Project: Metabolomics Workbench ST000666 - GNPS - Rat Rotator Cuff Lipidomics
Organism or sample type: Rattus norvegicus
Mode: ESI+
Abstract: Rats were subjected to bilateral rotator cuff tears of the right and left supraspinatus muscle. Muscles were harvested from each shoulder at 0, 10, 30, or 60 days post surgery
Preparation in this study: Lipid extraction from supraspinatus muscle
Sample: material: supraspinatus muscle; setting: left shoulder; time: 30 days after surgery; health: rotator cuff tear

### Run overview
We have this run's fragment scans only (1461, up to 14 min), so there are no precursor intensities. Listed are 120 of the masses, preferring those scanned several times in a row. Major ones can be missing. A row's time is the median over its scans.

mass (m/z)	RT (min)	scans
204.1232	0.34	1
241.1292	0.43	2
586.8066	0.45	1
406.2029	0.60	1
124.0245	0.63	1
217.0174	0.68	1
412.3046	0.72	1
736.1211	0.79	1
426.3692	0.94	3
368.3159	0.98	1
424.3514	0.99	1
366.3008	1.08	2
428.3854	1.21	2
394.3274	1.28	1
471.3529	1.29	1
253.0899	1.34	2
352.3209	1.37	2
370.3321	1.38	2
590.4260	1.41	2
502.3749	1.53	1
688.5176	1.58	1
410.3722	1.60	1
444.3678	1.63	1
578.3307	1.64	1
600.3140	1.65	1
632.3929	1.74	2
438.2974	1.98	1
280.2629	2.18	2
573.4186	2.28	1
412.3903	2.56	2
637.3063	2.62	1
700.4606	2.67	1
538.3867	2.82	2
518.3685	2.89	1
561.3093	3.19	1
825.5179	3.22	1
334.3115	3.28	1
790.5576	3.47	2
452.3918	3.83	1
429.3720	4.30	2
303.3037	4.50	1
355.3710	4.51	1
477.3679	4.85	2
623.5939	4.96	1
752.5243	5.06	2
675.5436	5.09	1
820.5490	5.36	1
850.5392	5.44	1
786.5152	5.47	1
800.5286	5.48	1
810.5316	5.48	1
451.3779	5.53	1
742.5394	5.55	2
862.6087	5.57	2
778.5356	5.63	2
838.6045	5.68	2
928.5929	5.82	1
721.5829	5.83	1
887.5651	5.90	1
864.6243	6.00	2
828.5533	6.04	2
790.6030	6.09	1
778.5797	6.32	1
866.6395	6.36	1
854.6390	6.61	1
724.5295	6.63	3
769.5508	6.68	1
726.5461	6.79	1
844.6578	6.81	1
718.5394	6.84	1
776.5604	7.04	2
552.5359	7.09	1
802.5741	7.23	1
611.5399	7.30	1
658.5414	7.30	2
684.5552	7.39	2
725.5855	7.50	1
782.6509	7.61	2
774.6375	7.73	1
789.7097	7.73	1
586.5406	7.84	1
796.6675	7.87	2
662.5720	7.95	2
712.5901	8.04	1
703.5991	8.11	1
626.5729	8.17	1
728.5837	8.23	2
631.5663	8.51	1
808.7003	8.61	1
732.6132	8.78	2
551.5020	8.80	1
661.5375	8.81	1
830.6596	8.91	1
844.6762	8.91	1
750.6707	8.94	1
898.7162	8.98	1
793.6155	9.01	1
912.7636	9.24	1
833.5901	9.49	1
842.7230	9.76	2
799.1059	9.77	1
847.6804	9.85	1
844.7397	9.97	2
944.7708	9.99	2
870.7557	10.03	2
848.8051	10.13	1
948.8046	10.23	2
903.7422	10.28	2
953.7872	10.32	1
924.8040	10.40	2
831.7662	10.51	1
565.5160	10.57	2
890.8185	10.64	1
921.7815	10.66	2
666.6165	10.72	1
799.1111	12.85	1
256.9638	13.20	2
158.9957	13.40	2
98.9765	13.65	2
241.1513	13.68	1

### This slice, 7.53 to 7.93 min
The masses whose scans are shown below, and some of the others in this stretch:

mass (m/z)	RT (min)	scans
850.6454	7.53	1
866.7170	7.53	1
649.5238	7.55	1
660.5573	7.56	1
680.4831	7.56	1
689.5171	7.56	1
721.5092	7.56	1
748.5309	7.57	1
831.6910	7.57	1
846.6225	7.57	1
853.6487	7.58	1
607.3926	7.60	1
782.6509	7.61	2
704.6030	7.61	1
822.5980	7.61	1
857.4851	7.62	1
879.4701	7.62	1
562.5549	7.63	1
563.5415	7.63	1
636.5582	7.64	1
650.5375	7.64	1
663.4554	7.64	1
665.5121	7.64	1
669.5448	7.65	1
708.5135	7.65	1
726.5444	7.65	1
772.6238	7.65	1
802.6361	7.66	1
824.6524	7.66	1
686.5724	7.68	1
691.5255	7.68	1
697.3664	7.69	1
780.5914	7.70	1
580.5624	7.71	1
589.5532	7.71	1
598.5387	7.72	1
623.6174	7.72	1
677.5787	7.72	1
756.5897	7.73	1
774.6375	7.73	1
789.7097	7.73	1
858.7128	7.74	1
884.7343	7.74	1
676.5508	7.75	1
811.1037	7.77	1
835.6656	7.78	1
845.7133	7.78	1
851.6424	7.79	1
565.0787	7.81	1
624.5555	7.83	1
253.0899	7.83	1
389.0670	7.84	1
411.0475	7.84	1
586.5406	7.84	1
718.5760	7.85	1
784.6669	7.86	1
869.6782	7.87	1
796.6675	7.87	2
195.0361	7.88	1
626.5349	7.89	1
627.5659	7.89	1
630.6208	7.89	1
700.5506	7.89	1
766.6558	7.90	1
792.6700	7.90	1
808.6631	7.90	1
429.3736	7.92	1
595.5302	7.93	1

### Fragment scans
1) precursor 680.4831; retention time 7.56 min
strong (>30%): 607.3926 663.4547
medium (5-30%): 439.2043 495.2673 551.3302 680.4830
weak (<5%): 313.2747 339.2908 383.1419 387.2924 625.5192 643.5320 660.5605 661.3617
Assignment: [M+NH4]+ of C42H63O4P, probably Tris(2,4-di-tert-butylphenyl)phosphate, CC(C)(C)c1ccc(OP(=O)(Oc2ccc(C(C)(C)C)cc2C(C)(C)C)Oc2ccc(C(C)(C)C)cc2C(C)(C)C)c(C(C)(C)C)c1. (p = 0.73). Class: Organic phosphoric acids and derivatives.
Candidates for C42H63O4P [M+NH4]+, with the chance of each: Tris(2,4-di-tert-butylphenyl)phosphate, CC(C)(C)c1ccc(OP(=O)(Oc2ccc(C(C)(C)C)cc2C(C)(C)C)Oc2ccc(C(C)(C)C)cc2C(C)(C)C)c(C(C)(C)C)c1 73%; tris(3,5-ditert-butylphenyl) phosphate, CC(C)(C)c1cc(OP(=O)(Oc2cc(C(C)(C)C)cc(C(C)(C)C)c2)Oc2cc(C(C)(C)C)cc(C(C)(C)C)c2)cc(C(C)(C)C)c1 4%; none of these 23%
Annotated peaks: m/z 680.4830 C42H67NO4P+ precursor; m/z 663.4547 C42H64O4P+ (NH3 lost); m/z 607.3926 C38H56O4P+ (C4H11N lost); m/z 551.3302 C34H48O4P+ (C8H19N lost); m/z 495.2673 C30H40O4P+ (C12H27N lost); m/z 439.2043 C26H32O4P+

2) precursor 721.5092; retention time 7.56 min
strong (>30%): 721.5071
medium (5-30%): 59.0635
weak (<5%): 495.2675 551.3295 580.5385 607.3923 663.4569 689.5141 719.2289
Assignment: Best ion formula, uncertain: C44H70N2O4P+. This ion alone may not settle the call.

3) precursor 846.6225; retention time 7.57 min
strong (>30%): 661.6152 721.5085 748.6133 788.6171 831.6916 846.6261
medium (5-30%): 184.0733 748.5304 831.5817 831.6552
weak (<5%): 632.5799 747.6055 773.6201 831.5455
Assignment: Likely the lipid HexCer 42:3;O2 (C48H89NO8, [M+K]+). This ion alone may not settle the call. (p = 0.76).
Annotated peaks: m/z 846.6261 C48H89KNO8+ precursor; m/z 788.6171 C46H87KNO6+ (C2H2O2 lost); m/z 748.6133 C45H82NO7+ (C3H7KO lost); m/z 748.5304 C45H75KNO5+; m/z 661.6152 C43H81O4+ (C5H8KNO4 lost)

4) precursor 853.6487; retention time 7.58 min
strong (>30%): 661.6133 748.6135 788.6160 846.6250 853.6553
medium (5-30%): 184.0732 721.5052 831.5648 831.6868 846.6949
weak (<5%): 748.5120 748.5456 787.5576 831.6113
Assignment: Best ion formula, uncertain: C49H91NO8P+.

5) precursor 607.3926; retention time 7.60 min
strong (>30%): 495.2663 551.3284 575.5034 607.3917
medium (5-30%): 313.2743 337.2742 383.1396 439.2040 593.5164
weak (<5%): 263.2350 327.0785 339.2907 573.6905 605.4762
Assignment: Best ion formula, uncertain: C38H56O4P+. (p = 0.72).
Candidates for C38H55O4P [M+H]+, with the chance of each: CC(C)(C)c1ccc(OP(=O)(Oc2ccc(C(C)(C)C)cc2C(C)(C)C)Oc2ccc(C(C)(C)C)cc2C(C)(C)C)cc1 (in silico) 12%; (2-tert-butylphenyl) bis(2,4-ditert-butylphenyl) phosphate, CC(C)(C)c1ccc(OP(=O)(Oc2ccccc2C(C)(C)C)Oc2ccc(C(C)(C)C)cc2C(C)(C)C)c(C(C)(C)C)c1 4%; CC(C)(C)CC(C)(C)c1ccc(OP(=O)(Oc2ccc(C(C)(C)C)cc2)Oc2ccc(C(C)(C)CC(C)(C)C)cc2)cc1 (in silico) 3%; none of these 81%
Annotated peaks: m/z 607.3917 C38H56O4P+ precursor; m/z 551.3284 C34H48O4P+ (C4H8 lost); m/z 495.2663 C30H40O4P+ (C8H16 lost); m/z 439.2040 C26H32O4P+ (C12H24 lost); m/z 383.1396 C22H24O4P+; m/z 327.0785 C18H16O4P+

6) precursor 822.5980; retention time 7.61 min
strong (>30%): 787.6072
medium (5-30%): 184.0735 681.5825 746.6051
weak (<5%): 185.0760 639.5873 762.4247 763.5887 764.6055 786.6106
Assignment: Best ion formula, uncertain: C47H85NO8P+. A better scan would help confirm this.

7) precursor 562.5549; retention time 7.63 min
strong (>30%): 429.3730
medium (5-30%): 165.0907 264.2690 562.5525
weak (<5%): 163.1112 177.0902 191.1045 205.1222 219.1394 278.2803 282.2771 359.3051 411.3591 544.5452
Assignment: Best ion formula, uncertain: C37H72NO2+. A better scan would help confirm this. Some main peaks are unassigned, so the spectrum may be mixed.

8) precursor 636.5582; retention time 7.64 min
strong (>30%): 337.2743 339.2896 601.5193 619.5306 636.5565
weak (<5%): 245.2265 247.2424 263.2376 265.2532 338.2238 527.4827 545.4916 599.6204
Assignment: Level 3: DG 18:1_18:2 | C39H70O5 | [M+NH4]+.
Annotated peaks: m/z 636.5565 C39H74NO5+ precursor; m/z 619.5306 C39H71O5+ (NH3 lost); m/z 601.5193 C39H69O4+ (H2O + NH3 lost); m/z 339.2896 C21H39O3+; m/z 337.2743 C21H37O3+; m/z 263.2376 C18H31O+

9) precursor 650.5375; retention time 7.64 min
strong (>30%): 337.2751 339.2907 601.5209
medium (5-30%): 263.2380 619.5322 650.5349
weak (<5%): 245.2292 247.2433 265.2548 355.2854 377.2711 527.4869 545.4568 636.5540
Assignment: Best ion formula, uncertain: C39H72NO6+. (p = 0.56).
Annotated peaks: m/z 650.5349 C39H72NO6+ precursor; m/z 339.2907 C21H39O3+; m/z 337.2751 C21H37O3+; m/z 263.2380 C18H31O+

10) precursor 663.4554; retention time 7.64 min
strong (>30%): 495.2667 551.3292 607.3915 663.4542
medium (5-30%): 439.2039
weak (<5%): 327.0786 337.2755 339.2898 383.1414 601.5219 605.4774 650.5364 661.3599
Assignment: Neutral formula C42H63O4P ([M+H]+); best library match Tris(2,4-di-tert-butylphenyl)phosphate, SMILES CC(C)(C)c1ccc(OP(=O)(Oc2ccc(C(C)(C)C)cc2C(C)(C)C)Oc2ccc(C(C)(C)C)cc2C(C)(C)C)c(C(C)(C)C)c1. Compound class: Organic phosphoric acids and derivatives.
Annotated peaks: m/z 663.4542 C42H64O4P+ precursor; m/z 607.3915 C38H56O4P+ (C4H8 lost); m/z 551.3292 C34H48O4P+ (C8H16 lost); m/z 495.2667 C30H40O4P+ (C12H24 lost); m/z 439.2039 C26H32O4P+; m/z 383.1414 C22H24O4P+

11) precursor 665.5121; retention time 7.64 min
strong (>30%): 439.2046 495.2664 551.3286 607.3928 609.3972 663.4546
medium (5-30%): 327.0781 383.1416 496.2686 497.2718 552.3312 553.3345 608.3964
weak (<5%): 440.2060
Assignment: Composition C41H70NaO5+; not identified further. This ion alone may not settle the call. Some main peaks are unassigned, so the spectrum may be mixed.

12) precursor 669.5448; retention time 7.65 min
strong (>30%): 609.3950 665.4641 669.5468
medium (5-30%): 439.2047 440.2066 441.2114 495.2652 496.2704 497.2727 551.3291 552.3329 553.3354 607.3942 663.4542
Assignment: Best ion formula, uncertain: C43H73O5+. A better scan would help confirm this. Some main peaks are unassigned, so the spectrum may be mixed.

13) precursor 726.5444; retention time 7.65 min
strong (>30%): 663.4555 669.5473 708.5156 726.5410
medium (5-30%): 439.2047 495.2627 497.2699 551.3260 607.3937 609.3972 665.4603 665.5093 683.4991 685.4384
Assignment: Best ion formula, uncertain: C39H78NNaO7P+. This ion alone may not settle the call.

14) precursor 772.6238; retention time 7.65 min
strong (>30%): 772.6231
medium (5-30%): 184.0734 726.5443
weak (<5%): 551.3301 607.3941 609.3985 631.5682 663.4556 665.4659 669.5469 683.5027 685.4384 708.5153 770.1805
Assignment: Level 3: PC O-36:2 | C44H86NO7P | [M+H]+. Only the total of carbons and double bonds is known.
Annotated peaks: m/z 772.6231 C44H87NO7P+ precursor; m/z 631.5682 C41H75O4+; m/z 184.0734 C5H15NO4P+

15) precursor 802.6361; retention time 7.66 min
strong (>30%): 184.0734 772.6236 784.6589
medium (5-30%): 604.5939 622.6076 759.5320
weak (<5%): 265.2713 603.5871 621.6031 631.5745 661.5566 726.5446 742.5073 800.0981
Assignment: Likely formula C45H88NO8P ([M+H]+, ion C45H89NO8P+). A better scan would help confirm this. (p = 0.81).
Annotated peaks: m/z 772.6236 C44H87NO7P+ (CH2O lost); m/z 661.5566 C38H78O6P+ (C7H11NO2 lost); m/z 184.0734 C5H15NO4P+

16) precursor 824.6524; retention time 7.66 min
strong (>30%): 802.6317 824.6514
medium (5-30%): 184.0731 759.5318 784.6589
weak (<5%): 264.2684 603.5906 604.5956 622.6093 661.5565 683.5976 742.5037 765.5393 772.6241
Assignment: Best ion formula, uncertain: C48H91NO7P+.

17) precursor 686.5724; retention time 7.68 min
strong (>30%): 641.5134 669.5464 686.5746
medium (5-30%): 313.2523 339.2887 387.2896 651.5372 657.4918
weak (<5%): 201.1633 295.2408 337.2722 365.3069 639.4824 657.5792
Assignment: Level 3: DG 18:1_22:5 | C43H72O5 | [M+NH4]+.
Annotated peaks: m/z 686.5746 C43H76NO5+ precursor; m/z 669.5464 C43H73O5+ (NH3 lost); m/z 651.5372 C43H71O4+ (H2O + NH3 lost); m/z 641.5134 C41H69O5+ (C2H7N lost); m/z 387.2896 C25H39O3+; m/z 339.2887 C21H39O3+; m/z 313.2523 C22H33O+

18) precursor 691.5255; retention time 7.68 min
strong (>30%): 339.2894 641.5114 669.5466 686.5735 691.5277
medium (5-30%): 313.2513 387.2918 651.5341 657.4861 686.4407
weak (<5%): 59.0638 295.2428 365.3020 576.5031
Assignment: Appears at about the same time as scan 17, and together they fit one molecule, C43H72O5, as [M+NH4]+ there and [M+Na]+ here. That would make the ion C43H72NaO5+.
Annotated peaks: m/z 691.5277 C43H72NaO5+ precursor; m/z 387.2918 C25H39O3+; m/z 339.2894 C21H39O3+; m/z 295.2428 C22H31+

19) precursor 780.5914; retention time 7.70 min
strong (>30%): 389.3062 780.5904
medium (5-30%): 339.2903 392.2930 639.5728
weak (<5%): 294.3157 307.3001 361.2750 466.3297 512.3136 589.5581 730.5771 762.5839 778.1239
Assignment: A weak lead: PE O-40:5, C45H82NO7P, [M+H]+. (p = 0.52).
Annotated peaks: m/z 780.5904 C45H83NO7P+ precursor; m/z 762.5839 C45H81NO6P+ (H2O lost); m/z 730.5771 C41H81NO7P+ (C4H2 lost); m/z 639.5728 C43H75O3+ (C2H8NO4P lost); m/z 512.3136 C27H47NO6P+; m/z 392.2930 C20H43NO4P+; m/z 389.3062 C25H41O3+; m/z 339.2903 C21H39O3+; m/z 307.3001 C21H39O+; m/z 294.3157 C20H40N+

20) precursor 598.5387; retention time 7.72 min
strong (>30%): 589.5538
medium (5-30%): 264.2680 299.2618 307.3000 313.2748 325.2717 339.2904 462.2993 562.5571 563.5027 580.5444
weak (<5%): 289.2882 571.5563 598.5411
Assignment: Composition C36H72NO5+; not identified further. Some main peaks are unassigned, so the spectrum may be mixed.

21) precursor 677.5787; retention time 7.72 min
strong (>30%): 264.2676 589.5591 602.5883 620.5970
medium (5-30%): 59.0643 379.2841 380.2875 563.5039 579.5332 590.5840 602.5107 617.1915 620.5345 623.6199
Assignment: Reads as inorganic or metal-containing ion. A better scan would help confirm this. (p = 0.66)

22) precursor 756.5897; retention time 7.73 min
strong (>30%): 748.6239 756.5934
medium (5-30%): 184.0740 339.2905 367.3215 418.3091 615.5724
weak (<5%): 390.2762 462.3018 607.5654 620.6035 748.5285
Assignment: Composition C43H83NO7P+; not identified further. A better scan would help confirm this.

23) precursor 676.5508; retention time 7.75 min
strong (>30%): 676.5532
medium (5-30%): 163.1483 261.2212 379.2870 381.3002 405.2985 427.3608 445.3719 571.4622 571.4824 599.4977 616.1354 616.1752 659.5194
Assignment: Best ion formula, uncertain: C41H74NO6+. A better scan would help confirm this.

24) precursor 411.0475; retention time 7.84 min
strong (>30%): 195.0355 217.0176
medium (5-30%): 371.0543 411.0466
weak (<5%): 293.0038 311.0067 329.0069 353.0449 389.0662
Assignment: Tentative formulas, best first: C16H15N2O9S+ 0.16. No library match.

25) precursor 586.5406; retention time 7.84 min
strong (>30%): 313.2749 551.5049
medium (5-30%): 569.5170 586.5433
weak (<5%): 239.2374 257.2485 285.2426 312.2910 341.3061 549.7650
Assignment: Fragments are those of a diacylglycerol. Mass fits DG 16:0_16:0, C35H68O5, as [M+NH4]+.
Annotated peaks: m/z 586.5433 C35H72NO5+ precursor; m/z 569.5170 C35H69O5+ (NH3 lost); m/z 551.5049 C35H67O4+ (H2O + NH3 lost); m/z 313.2749 C19H37O3+

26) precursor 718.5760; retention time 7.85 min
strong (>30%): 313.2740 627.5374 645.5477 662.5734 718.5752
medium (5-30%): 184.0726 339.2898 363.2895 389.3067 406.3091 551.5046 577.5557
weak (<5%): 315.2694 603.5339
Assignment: Best ion formula, uncertain: C40H81NO7P+. (p = 0.76). Class: Glycerophospholipids.
Annotated peaks: m/z 718.5752 C40H81NO7P+ precursor; m/z 603.5339 C39H71O4+; m/z 577.5557 C38H73O3+ (C2H8NO4P lost); m/z 551.5046 C35H67O4+ (C5H14NO3P lost); m/z 406.3091 C21H45NO4P+; m/z 389.3067 C25H41O3+; m/z 363.2895 C23H39O3+; m/z 339.2898 C21H39O3+; m/z 315.2694 C22H35O+; m/z 313.2740 C19H37O3+; m/z 184.0726 C5H15NO4P+

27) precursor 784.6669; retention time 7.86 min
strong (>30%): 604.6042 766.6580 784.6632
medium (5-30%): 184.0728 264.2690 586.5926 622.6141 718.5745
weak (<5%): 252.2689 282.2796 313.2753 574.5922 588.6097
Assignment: Likely formula C46H89NO8 ([M+H]+, ion C46H90NO8+). (p = 1.00). Class: Sphingolipids.
Annotated peaks: m/z 784.6632 C46H90NO8+ precursor; m/z 766.6580 C46H88NO7+ (H2O lost); m/z 622.6141 C40H80NO3+ (C6H10O5 lost); m/z 604.6042 C40H78NO2+ (C6H12O6 lost); m/z 586.5926 C40H76NO+ (C6H14O7 lost); m/z 264.2690 C18H34N+

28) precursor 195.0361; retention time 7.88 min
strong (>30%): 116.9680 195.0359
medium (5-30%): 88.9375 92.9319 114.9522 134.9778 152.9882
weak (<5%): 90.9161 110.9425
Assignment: Reads as inorganic or metal-containing ion. (p = 0.80)

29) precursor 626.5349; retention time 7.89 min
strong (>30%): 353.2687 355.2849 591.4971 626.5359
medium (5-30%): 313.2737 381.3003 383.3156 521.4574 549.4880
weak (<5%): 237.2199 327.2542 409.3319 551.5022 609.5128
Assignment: Likely formula C37H68O6 ([M+NH4]+, ion C37H72NO6+). (p = 0.98). Class: Glycerolipids.
Annotated peaks: m/z 626.5359 C37H72NO6+ precursor; m/z 591.4971 C37H67O5+ (H2O + NH3 lost); m/z 549.4880 C35H65O4+ (C2H7NO2 lost); m/z 521.4574 C33H61O4+ (C4H11NO2 lost); m/z 383.3156 C23H43O4+; m/z 381.3003 C23H41O4+; m/z 355.2849 C21H39O4+; m/z 353.2687 C21H37O4+; m/z 313.2737 C19H37O3+

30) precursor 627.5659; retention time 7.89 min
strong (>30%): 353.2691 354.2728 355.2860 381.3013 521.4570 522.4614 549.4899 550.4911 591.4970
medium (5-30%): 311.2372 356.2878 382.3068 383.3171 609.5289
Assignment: Best ion formula, uncertain: C37H75N2O5+. This ion alone may not settle the call.

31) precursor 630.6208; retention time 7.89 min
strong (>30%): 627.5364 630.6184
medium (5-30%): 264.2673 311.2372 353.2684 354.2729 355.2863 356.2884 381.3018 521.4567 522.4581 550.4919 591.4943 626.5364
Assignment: Composition C42H80NO2+; not identified further. A better scan would help confirm this. Some main peaks are unassigned, so the spectrum may be mixed.

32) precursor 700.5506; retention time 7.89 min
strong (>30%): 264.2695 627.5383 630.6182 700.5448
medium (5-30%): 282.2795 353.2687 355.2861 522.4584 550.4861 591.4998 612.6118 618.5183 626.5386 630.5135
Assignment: Best ion formula, uncertain: C43H74NO6+. A better scan would help confirm this. (p = 0.82).
Annotated peaks: m/z 700.5448 C43H74NO6+ precursor; m/z 627.5383 C41H71O4+ (C2H3NO2 lost); m/z 591.4998 C37H67O5+ (C6H7NO lost); m/z 550.4861 C34H64NO4+ (C9H10O2 lost); m/z 355.2861 C21H39O4+; m/z 353.2687 C21H37O4+; m/z 282.2795 C18H36NO+; m/z 264.2695 C18H34N+

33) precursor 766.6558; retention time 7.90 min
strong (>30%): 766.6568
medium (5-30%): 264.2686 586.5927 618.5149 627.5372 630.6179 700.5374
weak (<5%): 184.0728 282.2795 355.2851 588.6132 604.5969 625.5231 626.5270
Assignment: A weak lead: HexCer 40:1;O2, C46H89NO8, [M+H-H2O]+. (p = 0.61).
Annotated peaks: m/z 766.6568 C46H88NO7+ precursor; m/z 630.6179 C42H80NO2+ (C4H8O5 lost); m/z 604.5969 C44H76+•; m/z 586.5927 C40H76NO+ (C6H12O6 lost); m/z 355.2851 C21H39O4+; m/z 282.2795 C18H36NO+; m/z 264.2686 C18H34N+

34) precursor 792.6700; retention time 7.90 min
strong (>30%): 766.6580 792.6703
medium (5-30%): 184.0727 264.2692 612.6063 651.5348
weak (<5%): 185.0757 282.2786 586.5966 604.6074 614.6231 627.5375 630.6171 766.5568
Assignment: A weak lead: HexCer 42:2;O2, C48H91NO8, [M+H-H2O]+. A better scan would help confirm this. (p = 0.64).
Annotated peaks: m/z 792.6703 C48H90NO7+ precursor; m/z 766.6580 C46H88NO7+ (C2H2 lost); m/z 630.6171 C42H80NO2+ (C6H10O5 lost); m/z 614.6231 C42H80NO+ (C6H10O6 lost); m/z 264.2692 C18H34N+

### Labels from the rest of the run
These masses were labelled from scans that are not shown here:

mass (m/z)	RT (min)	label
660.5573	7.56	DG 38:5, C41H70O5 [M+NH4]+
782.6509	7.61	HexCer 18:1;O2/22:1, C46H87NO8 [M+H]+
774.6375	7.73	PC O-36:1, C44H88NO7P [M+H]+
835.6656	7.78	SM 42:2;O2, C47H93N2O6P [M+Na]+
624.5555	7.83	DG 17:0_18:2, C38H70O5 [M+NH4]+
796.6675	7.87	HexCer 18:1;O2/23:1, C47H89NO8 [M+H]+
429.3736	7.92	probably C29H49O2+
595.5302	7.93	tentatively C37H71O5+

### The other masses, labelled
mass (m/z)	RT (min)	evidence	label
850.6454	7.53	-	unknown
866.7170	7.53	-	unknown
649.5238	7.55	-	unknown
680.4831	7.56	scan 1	likely Tris(2,4-di-tert-butylphenyl)phosphate, C42H63O4P [M+NH4]+, usually a lab contaminant
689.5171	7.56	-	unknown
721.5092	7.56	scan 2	tentatively C44H70N2O4P+
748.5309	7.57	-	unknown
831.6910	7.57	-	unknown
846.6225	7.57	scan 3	likely HexCer 42:3;O2, C48H89NO8 [M+K]+
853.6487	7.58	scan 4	perhaps an isotope peak of C49H91NO8P+
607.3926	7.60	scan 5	tentatively C38H56O4P+
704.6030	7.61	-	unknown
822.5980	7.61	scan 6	tentatively C47H85NO8P+
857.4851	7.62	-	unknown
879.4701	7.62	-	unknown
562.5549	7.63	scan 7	tentatively C37H72NO2+ (the spectrum may be mixed)
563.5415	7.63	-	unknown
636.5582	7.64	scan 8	DG 18:1_18:2, C39H70O5 [M+NH4]+
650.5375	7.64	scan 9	tentatively C39H72NO6+
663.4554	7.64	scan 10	putatively Tris(2,4-di-tert-butylphenyl)phosphate, C42H63O4P [M+H]+, usually a lab contaminant
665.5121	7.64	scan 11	probably C41H70NaO5+ (the spectrum may be mixed)
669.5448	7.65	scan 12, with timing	probably [M+H]+ of the molecule that gives 686.5724 (DG 18:1_22:5)
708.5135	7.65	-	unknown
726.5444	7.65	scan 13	tentatively C39H78NNaO7P+
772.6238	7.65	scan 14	PC O-36:2, C44H86NO7P [M+H]+
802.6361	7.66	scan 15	probably C45H88NO8P [M+H]+
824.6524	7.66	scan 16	tentatively C48H91NO7P+
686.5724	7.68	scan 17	DG 18:1_22:5, C43H72O5 [M+NH4]+
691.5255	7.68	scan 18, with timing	probably [M+Na]+ of the molecule that gives 686.5724 (DG 18:1_22:5)
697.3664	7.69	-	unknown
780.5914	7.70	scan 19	tentatively PE O-40:5, C45H82NO7P [M+H]+
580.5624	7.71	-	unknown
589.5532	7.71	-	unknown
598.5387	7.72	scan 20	probably C36H72NO5+ (the spectrum may be mixed)
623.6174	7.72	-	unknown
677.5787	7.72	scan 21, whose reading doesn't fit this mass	unknown
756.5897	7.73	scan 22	probably C43H83NO7P+
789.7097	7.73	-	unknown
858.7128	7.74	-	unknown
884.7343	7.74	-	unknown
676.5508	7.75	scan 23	tentatively C41H74NO6+
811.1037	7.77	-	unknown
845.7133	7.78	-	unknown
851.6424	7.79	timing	probably [M+K]+ of the molecule that gives 835.6656 (SM 42:2;O2)
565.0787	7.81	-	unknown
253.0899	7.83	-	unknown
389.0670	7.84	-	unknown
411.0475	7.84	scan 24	unknown
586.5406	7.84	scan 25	DG 16:0_16:0, C35H68O5 [M+NH4]+
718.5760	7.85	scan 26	tentatively C40H81NO7P+
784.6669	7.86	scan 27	probably C46H89NO8 [M+H]+
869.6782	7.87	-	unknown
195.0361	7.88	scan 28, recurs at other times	probably an inorganic or metal-containing ion (perhaps background, or a peak's tail)
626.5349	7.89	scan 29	probably C37H68O6 [M+NH4]+
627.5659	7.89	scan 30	tentatively C37H75N2O5+
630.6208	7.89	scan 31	probably C42H80NO2+ (the spectrum may be mixed)
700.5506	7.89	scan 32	tentatively C43H74NO6+
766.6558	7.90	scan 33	tentatively HexCer 40:1;O2, C46H89NO8 [M+H-H2O]+
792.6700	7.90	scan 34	tentatively HexCer 42:2;O2, C48H91NO8 [M+H-H2O]+
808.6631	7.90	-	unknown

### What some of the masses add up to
- At 7.68 min, 3 masses probably come from one molecule, DG 18:1_22:5 (C43H72O5): 686.5724 [M+NH4]+, 669.5448 [M+H]+ and 691.5255 [M+Na]+.
- At 7.78 min, 2 masses probably come from one molecule, SM 42:2;O2 (C47H93N2O6P): 835.6656 [M+Na]+ and 851.6424 [M+K]+.